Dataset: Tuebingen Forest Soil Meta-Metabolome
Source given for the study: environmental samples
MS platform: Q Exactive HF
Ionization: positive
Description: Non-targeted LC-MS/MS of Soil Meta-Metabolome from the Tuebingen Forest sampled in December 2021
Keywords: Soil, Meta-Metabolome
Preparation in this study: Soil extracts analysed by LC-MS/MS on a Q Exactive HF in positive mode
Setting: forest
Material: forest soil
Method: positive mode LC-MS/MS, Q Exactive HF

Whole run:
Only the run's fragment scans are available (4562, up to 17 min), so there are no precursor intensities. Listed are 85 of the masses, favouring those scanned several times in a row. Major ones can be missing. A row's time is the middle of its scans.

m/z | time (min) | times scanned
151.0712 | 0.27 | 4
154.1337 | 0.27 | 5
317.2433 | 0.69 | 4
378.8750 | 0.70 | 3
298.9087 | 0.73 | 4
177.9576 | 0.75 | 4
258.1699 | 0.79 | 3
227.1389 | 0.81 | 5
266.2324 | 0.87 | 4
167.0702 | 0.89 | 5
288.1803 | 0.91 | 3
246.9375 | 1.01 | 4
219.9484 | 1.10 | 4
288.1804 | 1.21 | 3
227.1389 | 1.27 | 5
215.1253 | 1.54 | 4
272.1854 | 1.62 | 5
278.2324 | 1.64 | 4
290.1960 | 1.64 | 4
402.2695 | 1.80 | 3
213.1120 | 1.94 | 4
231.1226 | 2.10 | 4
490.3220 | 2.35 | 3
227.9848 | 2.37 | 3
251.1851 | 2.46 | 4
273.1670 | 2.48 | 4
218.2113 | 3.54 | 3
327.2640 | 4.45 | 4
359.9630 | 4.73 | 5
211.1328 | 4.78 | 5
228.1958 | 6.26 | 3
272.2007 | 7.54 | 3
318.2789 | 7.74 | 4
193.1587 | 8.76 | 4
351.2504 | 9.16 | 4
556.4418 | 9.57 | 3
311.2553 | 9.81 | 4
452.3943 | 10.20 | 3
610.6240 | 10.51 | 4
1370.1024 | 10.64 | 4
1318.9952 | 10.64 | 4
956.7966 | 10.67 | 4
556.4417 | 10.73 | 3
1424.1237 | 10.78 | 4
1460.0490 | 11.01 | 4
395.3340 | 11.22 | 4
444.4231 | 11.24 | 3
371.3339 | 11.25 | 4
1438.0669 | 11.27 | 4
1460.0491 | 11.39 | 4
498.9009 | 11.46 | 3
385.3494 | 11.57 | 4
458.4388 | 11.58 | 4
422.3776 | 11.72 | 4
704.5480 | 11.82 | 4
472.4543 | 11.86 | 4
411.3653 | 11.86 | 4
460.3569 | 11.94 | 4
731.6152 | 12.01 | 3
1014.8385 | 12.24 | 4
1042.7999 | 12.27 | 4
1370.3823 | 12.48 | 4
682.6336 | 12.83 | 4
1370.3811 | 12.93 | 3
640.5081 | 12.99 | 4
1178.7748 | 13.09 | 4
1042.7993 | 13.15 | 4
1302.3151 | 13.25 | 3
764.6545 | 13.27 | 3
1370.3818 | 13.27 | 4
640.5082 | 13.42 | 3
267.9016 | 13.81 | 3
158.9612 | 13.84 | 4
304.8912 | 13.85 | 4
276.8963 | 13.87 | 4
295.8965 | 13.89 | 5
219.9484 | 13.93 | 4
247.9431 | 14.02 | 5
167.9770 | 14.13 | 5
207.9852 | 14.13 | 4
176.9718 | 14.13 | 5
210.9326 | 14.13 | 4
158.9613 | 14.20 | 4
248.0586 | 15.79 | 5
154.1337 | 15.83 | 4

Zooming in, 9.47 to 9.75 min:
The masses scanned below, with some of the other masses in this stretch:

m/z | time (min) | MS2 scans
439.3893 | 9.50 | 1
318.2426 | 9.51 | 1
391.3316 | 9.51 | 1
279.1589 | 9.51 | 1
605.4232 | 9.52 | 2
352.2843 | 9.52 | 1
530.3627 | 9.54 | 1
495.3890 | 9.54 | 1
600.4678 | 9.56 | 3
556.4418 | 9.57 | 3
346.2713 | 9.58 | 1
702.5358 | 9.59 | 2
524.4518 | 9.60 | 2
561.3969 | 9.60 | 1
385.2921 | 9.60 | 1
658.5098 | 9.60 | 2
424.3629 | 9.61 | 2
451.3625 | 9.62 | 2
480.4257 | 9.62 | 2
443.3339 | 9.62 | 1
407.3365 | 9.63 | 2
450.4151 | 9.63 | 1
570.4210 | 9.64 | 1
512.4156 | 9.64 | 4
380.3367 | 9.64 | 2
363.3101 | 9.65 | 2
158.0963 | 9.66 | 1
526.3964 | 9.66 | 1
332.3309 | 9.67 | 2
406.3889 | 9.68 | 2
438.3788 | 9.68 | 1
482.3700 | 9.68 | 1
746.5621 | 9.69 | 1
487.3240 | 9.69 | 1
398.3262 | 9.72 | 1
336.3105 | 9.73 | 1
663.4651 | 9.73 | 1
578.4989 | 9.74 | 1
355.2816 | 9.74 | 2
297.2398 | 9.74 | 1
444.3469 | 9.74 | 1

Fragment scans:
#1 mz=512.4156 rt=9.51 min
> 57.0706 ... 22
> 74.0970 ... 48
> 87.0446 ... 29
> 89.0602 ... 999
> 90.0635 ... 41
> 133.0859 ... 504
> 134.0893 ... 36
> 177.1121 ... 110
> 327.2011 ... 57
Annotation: Tentatively Dodecylheptaglycol, CCCCCCCCCCCCOCCOCCOCCOCCOCCOCCOCCO or a related isomer (C26H54O8, [M+NH4]+). Confidence 0.56. Likely class: Organooxygen compounds.
Fragment ions: m/z 89.0602 C4H9O2+ | m/z 133.0859 C6H13O3+ | m/z 177.1121 C8H17O4+

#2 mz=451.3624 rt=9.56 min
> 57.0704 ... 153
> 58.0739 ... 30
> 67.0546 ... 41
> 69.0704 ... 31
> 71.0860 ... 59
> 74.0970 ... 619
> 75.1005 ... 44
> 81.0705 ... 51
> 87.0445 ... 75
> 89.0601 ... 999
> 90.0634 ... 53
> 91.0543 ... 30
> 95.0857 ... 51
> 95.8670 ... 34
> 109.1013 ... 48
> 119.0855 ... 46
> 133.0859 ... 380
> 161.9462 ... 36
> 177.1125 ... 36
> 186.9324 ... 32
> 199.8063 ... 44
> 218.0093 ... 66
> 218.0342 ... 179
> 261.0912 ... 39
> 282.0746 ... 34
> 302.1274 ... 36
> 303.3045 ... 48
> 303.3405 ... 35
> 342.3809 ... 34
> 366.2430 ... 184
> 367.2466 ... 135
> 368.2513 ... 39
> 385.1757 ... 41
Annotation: Tentatively Hexaethylene glycol monododecyl ether, CCCCCCCCCCCCOCCOCCOCCOCCOCCOCCO or a related isomer (C24H50O7, [M+H]+). Confidence 0.58. Likely class: Organooxygen compounds.
Fragment ions: m/z 57.0704 C4H9+ | m/z 67.0546 C5H7+ | m/z 71.0860 C5H11+ | m/z 81.0705 C6H9+ | m/z 87.0445 C4H7O2+ | m/z 95.0857 C7H11+ | m/z 109.1013 C8H13+ | m/z 119.0855 C9H11+

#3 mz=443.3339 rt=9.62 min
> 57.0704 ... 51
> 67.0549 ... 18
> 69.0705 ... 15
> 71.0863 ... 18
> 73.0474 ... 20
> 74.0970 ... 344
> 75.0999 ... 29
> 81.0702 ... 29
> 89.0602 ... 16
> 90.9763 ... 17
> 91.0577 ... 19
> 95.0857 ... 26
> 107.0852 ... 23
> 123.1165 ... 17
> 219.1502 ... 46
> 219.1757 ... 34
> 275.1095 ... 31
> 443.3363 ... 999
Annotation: Best ion formula, uncertain: C23H48NaO6+.

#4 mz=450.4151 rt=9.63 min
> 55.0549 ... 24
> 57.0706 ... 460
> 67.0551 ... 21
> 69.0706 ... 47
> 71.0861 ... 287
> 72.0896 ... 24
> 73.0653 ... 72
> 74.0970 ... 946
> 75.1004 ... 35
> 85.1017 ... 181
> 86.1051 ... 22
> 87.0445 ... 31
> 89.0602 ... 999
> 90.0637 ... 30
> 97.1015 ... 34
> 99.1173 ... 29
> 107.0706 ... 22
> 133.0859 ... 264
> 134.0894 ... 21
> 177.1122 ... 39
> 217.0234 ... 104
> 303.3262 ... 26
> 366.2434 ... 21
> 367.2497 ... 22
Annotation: Best ion formula, uncertain: C25H56NO5+. Confidence 0.82.
Fragment ions: m/z 57.0706 C4H9+ | m/z 69.0706 C5H9+ | m/z 71.0861 C5H11+ | m/z 73.0653 C4H9O+ | m/z 85.1017 C6H13+

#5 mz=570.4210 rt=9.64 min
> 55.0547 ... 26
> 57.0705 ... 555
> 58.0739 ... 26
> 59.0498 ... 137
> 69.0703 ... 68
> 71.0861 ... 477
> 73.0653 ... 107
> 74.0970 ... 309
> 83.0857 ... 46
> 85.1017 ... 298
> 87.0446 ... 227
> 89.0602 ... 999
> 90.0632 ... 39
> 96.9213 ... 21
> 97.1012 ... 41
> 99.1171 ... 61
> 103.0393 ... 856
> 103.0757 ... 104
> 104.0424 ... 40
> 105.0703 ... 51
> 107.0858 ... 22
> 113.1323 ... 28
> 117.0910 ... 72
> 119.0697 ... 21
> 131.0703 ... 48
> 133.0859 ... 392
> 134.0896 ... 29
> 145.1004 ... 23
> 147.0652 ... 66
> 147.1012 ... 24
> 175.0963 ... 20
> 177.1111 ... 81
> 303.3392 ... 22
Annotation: The ion is C28H60NO10+. Confidence 1.00. Likely class: Carboxylic acids and derivatives.
Fragment ions: m/z 57.0705 C4H9+ | m/z 59.0498 C3H7O+ | m/z 69.0703 C5H9+ | m/z 71.0861 C5H11+ | m/z 73.0653 C4H9O+ | m/z 83.0857 C6H11+ | m/z 85.1017 C6H13+ | m/z 87.0446 C4H7O2+ | m/z 89.0602 C4H9O2+ | m/z 97.1012 C7H13+ | m/z 99.1171 C7H15+ | m/z 103.0393 C4H7O3+ | m/z 103.0757 C5H11O2+ | m/z 105.0703 C8H9+ | m/z 117.0910 C6H13O2+ | m/z 131.0703 C6H11O3+ | m/z 133.0859 C6H13O3+ | m/z 147.0652 C6H11O4+

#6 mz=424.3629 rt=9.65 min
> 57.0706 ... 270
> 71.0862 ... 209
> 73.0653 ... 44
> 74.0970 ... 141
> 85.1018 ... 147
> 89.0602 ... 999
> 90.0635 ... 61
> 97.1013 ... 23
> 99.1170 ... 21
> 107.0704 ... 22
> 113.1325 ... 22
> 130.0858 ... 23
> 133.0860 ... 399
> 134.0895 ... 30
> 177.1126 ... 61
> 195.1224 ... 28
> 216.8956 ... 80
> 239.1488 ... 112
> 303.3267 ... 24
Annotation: Tentatively Laureth-5, CCCCCCCCCCCCOCCOCCOCCOCCOCCO or a related isomer (C22H46O6, [M+NH4]+). Confidence 0.68. Likely class: Organooxygen compounds.
Fragment ions: m/z 57.0706 C4H9+ | m/z 71.0862 C5H11+ | m/z 73.0653 C4H9O+ | m/z 85.1018 C6H13+ | m/z 239.1488 C10H23O6+

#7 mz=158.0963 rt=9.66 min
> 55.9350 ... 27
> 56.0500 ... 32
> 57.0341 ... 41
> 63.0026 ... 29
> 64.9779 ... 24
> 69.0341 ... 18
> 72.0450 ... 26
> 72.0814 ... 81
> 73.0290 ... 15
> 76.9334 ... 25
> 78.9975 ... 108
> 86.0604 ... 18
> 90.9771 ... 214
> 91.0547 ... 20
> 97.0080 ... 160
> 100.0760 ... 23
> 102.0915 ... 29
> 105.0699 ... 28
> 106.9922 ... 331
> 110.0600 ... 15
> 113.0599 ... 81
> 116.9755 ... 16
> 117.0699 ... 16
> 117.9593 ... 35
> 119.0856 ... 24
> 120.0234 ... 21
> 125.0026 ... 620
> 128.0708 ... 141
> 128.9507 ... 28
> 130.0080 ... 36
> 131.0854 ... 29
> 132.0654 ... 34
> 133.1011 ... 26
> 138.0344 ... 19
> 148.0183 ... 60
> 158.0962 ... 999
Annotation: Small ions: 56.0500 C3H6N+.

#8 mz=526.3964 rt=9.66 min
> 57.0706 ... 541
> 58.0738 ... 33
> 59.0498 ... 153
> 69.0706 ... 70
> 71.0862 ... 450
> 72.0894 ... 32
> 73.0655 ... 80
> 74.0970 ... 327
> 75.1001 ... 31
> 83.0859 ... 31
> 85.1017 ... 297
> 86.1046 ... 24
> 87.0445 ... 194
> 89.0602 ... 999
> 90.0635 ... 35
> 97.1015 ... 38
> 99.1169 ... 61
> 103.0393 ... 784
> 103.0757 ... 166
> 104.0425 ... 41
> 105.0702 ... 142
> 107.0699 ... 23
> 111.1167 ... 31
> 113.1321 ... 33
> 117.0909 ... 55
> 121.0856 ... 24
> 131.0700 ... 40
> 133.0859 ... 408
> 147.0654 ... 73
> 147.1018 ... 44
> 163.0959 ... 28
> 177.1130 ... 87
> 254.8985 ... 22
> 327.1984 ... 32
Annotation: The ion is C26H56NO9+. Confidence 0.96. Likely class: Carboxylic acids and derivatives.
Fragment ions: m/z 57.0706 C4H9+ | m/z 59.0498 C3H7O+ | m/z 69.0706 C5H9+ | m/z 71.0862 C5H11+ | m/z 73.0655 C4H9O+ | m/z 85.1017 C6H13+ | m/z 87.0445 C4H7O2+ | m/z 89.0602 C4H9O2+ | m/z 99.1169 C7H15+ | m/z 103.0393 C4H7O3+ | m/z 103.0757 C5H11O2+ | m/z 105.0702 C8H9+ | m/z 117.0909 C6H13O2+ | m/z 131.0700 C6H11O3+ | m/z 133.0859 C6H13O3+ | m/z 147.0654 C6H11O4+ | m/z 147.1018 C7H15O3+ | m/z 177.1130 C8H17O4+

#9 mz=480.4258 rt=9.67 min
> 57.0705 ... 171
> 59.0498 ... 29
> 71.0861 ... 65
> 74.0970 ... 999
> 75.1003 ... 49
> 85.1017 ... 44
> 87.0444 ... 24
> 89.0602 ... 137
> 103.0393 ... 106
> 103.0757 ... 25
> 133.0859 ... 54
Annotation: Best ion formula, uncertain: C26H58NO6+. Confidence 0.87. Likely class: Organooxygen compounds.
Fragment ions: m/z 57.0705 C4H9+ | m/z 71.0861 C5H11+ | m/z 85.1017 C6H13+ | m/z 103.0393 C4H7O3+

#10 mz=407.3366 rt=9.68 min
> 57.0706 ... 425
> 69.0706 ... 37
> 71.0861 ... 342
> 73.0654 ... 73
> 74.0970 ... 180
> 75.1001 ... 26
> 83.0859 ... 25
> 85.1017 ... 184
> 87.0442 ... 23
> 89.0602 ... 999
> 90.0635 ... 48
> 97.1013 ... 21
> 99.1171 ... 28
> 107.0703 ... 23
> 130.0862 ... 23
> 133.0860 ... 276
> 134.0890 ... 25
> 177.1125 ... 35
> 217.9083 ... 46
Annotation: Comes out with scan 6, and together they fit one molecule, C22H46O6, as [M+NH4]+ there and [M+H]+ here. Likely Laureth-5, CCCCCCCCCCCCOCCOCCOCCOCCOCCO or a close isomer (C22H46O6, [M+H]+). Confidence 0.80. Likely class: Organooxygen compounds.
Fragment ions: m/z 57.0706 C4H9+ | m/z 71.0861 C5H11+ | m/z 73.0654 C4H9O+ | m/z 85.1017 C6H13+

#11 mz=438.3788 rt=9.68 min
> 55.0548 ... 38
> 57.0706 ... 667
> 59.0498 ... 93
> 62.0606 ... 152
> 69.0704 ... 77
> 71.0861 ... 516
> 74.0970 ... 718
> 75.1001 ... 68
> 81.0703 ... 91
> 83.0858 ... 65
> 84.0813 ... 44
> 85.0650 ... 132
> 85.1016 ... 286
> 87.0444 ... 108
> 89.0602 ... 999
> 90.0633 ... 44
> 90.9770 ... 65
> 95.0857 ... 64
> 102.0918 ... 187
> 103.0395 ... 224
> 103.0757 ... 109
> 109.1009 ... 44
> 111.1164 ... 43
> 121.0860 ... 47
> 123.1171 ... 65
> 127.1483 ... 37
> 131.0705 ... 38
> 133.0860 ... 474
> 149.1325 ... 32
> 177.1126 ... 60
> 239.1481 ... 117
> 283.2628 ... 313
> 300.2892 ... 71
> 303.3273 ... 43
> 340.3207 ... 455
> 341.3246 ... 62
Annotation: Best ion formula, uncertain: C23H52NO6+. Another ion of the same compound would help confirm this. Confidence 0.71.
Fragment ions: m/z 57.0706 C4H9+ | m/z 59.0498 C3H7O+ | m/z 69.0704 C5H9+ | m/z 71.0861 C5H11+ | m/z 81.0703 C6H9+ | m/z 83.0858 C6H11+ | m/z 85.0650 C5H9O+ | m/z 85.1016 C6H13+ | m/z 87.0444 C4H7O2+ | m/z 95.0857 C7H11+ | m/z 103.0395 C4H7O3+ | m/z 103.0757 C5H11O2+ | m/z 109.1009 C8H13+ | m/z 111.1164 C8H15+ | m/z 121.0860 C5H13O3+ | m/z 123.1171 C9H15+

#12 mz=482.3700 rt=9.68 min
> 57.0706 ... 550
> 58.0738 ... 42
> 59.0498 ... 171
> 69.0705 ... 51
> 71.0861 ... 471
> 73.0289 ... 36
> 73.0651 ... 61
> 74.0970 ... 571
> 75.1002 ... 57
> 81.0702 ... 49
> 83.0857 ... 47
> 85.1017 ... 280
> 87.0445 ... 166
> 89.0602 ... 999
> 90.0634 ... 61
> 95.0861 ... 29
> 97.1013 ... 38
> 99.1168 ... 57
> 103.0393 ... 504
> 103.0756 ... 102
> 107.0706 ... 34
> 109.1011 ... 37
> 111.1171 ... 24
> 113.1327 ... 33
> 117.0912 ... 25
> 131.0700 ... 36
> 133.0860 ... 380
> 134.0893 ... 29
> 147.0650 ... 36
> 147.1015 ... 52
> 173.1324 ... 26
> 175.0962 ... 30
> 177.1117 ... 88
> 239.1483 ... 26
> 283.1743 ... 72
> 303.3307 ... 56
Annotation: The ion is C24H52NO8+. Confidence 0.99.
Fragment ions: m/z 57.0706 C4H9+ | m/z 59.0498 C3H7O+ | m/z 69.0705 C5H9+ | m/z 71.0861 C5H11+ | m/z 73.0651 C4H9O+ | m/z 81.0702 C6H9+ | m/z 83.0857 C6H11+ | m/z 85.1017 C6H13+ | m/z 87.0445 C4H7O2+ | m/z 89.0602 C4H9O2+ | m/z 99.1168 C7H15+ | m/z 103.0393 C4H7O3+ | m/z 103.0756 C5H11O2+ | m/z 133.0860 C6H13O3+ | m/z 147.1015 C7H15O3+ | m/z 177.1117 C8H17O4+

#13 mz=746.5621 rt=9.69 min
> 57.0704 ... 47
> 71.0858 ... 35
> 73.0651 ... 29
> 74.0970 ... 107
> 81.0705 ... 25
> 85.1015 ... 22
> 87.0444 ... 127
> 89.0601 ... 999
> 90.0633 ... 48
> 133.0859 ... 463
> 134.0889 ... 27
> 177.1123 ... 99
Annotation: C37H80NO13+; most likely C37H76O13 as [M+NH4]+. No structure assigned. Confidence 0.88. Likely class: Organooxygen compounds.
Fragment ions: m/z 57.0704 C4H9+ | m/z 87.0444 C4H7O2+ | m/z 89.0601 C4H9O2+ | m/z 133.0859 C6H13O3+ | m/z 177.1123 C8H17O4+
Possible structures for C37H76O13 [M+NH4]+ (probability): 0.46 CCCCCCCCCCCCCOCCOCCOCCOCCOCCOCCOCCOCCOCCOCCOCCOCCO | 0.04 CC(C)CCCCCCCCCCOCCOCCOCCOCCOCCOCCOCCOCCOCCOCCOCCOCCO | 0.50 not listed

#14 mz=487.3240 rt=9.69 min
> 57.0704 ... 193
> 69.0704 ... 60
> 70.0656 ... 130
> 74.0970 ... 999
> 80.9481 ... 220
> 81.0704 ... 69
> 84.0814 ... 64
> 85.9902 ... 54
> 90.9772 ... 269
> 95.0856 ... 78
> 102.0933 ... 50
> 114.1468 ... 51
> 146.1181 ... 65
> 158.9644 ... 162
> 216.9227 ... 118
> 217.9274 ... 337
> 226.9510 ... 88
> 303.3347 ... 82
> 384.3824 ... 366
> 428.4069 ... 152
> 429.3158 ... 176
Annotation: Small ions: 146.1181 C7H16NO2+, 95.0856 C7H11+, 84.0814 C5H10N+, 81.0704 C6H9+, 74.0970 C4H12N+, 70.0656 C4H8N+, 69.0704 C5H9+, 57.0704 C4H9+.

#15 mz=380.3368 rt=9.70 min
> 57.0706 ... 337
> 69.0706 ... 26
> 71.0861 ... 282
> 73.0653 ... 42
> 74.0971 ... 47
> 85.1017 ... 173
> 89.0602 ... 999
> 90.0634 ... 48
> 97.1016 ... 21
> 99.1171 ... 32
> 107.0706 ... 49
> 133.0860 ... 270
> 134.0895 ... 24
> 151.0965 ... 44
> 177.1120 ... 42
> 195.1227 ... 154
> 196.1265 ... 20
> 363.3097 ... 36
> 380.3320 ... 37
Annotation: Likely 3,6,9,12-Tetraoxatetracosan-1-ol, CCCCCCCCCCCCOCCOCCOCCOCCO or a close isomer (C20H42O5, [M+NH4]+). Confidence 0.80. Likely class: Organooxygen compounds.
Fragment ions: m/z 57.0706 C4H9+ | m/z 71.0861 C5H11+ | m/z 73.0653 C4H9O+ | m/z 85.1017 C6H13+ | m/z 107.0706 C4H11O3+ | m/z 151.0965 C6H15O4+ | m/z 195.1227 C8H19O5+

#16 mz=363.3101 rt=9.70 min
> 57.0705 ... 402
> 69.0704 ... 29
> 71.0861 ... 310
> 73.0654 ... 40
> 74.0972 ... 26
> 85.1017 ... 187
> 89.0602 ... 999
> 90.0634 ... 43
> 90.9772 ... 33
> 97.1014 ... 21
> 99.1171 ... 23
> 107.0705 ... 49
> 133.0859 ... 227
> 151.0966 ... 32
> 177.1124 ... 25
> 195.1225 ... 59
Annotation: Comes out with scan 15, and the two masses fit one molecule, C20H42O5, as [M+NH4]+ there and [M+H]+ here. [M+H]+ of 3,6,9,12-Tetraoxatetracosan-1-ol (C20H42O5); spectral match. CCCCCCCCCCCCOCCOCCOCCOCCO Branching and double-bond position are not determined by this spectrum.
Fragment ions: m/z 57.0705 C4H9+ | m/z 69.0704 C5H9+ | m/z 71.0861 C5H11+ | m/z 73.0654 C4H9O+ | m/z 85.1017 C6H13+ | m/z 97.1014 C7H13+ | m/z 99.1171 C7H15+ | m/z 107.0705 C4H11O3+ | m/z 151.0966 C6H15O4+ | m/z 195.1225 C8H19O5+

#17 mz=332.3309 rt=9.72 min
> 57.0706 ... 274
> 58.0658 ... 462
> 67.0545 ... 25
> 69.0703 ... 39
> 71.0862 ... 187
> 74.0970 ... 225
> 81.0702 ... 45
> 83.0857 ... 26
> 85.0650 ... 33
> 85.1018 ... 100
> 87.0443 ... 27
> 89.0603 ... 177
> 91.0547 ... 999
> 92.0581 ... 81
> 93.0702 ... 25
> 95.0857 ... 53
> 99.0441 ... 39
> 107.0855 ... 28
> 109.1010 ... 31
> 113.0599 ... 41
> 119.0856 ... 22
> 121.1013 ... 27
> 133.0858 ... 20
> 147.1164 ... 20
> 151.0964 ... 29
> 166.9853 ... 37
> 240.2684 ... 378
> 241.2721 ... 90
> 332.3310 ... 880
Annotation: [M]+ of C23H42N: Benzyl-dimethyl-tetradecylammonium, CCCCCCCCCCCCCC[N+](C)(C)Cc1ccccc1, or an isomer much like it. Confidence 0.92. Likely class: Benzene and substituted derivatives.
Fragment ions: m/z 57.0706 C4H9+ | m/z 58.0658 C3H8N+ | m/z 71.0862 C5H11+ | m/z 74.0970 C4H12N+ | m/z 81.0702 C6H9+ | m/z 85.1018 C6H13+ | m/z 91.0547 C7H7+ | m/z 95.0857 C7H11+ | m/z 240.2684 C16H34N+ loss of C7H8 | m/z 332.3310 C23H42N+ precursor

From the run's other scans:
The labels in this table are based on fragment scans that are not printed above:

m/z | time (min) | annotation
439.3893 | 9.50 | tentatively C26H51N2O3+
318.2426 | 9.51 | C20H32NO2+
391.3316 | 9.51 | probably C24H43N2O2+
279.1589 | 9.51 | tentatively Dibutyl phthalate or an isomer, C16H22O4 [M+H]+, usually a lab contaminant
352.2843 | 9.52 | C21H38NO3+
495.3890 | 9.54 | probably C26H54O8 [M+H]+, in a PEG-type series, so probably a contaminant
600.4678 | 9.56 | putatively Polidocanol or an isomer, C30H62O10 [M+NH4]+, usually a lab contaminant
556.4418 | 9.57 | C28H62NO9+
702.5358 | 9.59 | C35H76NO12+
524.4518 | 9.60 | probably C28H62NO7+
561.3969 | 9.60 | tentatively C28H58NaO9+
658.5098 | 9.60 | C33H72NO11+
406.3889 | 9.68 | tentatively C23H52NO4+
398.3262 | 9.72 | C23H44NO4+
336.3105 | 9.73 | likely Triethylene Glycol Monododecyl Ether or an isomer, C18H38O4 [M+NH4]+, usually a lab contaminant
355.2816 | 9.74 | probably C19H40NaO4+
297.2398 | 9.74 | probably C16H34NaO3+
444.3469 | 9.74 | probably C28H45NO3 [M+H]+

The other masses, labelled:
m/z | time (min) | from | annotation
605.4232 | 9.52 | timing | probably [M+Na]+ of the molecule that gives 600.4678 (putatively Polidocanol or an isomer), usually a lab contaminant
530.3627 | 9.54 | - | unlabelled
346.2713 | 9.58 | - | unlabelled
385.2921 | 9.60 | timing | probably [M+Na]+ of the molecule that gives 363.3101 (putatively 3,6,9,12-Tetraoxatetracosan-1-ol or an isomer), usually a lab contaminant
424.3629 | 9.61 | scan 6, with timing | probably [M+NH4]+ of the molecule that gives 407.3365 (likely Laureth-5 or an isomer), usually a lab contaminant
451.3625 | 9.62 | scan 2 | tentatively Hexaethylene glycol monododecyl ether or an isomer, C24H50O7 [M+H]+, usually a lab contaminant
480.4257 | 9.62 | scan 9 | tentatively C26H58NO6+
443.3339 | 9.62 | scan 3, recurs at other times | tentatively C23H48NaO6+ (perhaps background, or a peak's tail)
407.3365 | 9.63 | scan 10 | likely Laureth-5 or an isomer, C22H46O6 [M+H]+, usually a lab contaminant
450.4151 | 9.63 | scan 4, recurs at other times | tentatively C25H56NO5+ (perhaps background, or a peak's tail)
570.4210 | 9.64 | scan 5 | C28H60NO10+
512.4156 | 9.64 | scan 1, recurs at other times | tentatively Dodecylheptaglycol or an isomer, C26H54O8 [M+NH4]+, usually a lab contaminant (perhaps background, or a peak's tail)
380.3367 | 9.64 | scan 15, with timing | probably [M+NH4]+ of the molecule that gives 363.3101 (putatively 3,6,9,12-Tetraoxatetracosan-1-ol or an isomer), usually a lab contaminant
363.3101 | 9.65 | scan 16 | putatively 3,6,9,12-Tetraoxatetracosan-1-ol or an isomer, C20H42O5 [M+H]+, usually a lab contaminant
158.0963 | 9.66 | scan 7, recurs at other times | unlabelled (perhaps background, or a peak's tail)
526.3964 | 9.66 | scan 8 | C26H56NO9+
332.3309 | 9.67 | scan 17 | Benzyl-dimethyl-tetradecylammonium or an isomer, C23H42N [M]+, usually a lab contaminant
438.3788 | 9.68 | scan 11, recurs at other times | tentatively C23H52NO6+ (perhaps background, or a peak's tail)
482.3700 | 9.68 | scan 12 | C24H52NO8+
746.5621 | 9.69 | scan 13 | probably C37H76O13 [M+NH4]+
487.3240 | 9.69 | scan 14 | unlabelled
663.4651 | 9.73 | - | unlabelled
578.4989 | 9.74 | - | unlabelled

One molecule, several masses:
- At 9.56 min, 2 masses probably come from one molecule, putatively Polidocanol or an isomer (C30H62O10), usually a lab contaminant: 600.4678 [M+NH4]+ and 605.4232 [M+Na]+.
- At 9.63 min, 2 masses probably come from one molecule, likely Laureth-5 or an isomer (C22H46O6), usually a lab contaminant: 407.3365 [M+H]+ and 424.3629 [M+NH4]+.
- At 9.65 min, 3 masses probably come from one molecule, putatively 3,6,9,12-Tetraoxatetracosan-1-ol or an isomer (C20H42O5), usually a lab contaminant: 363.3101 [M+H]+, 385.2921 [M+Na]+ and 380.3367 [M+NH4]+.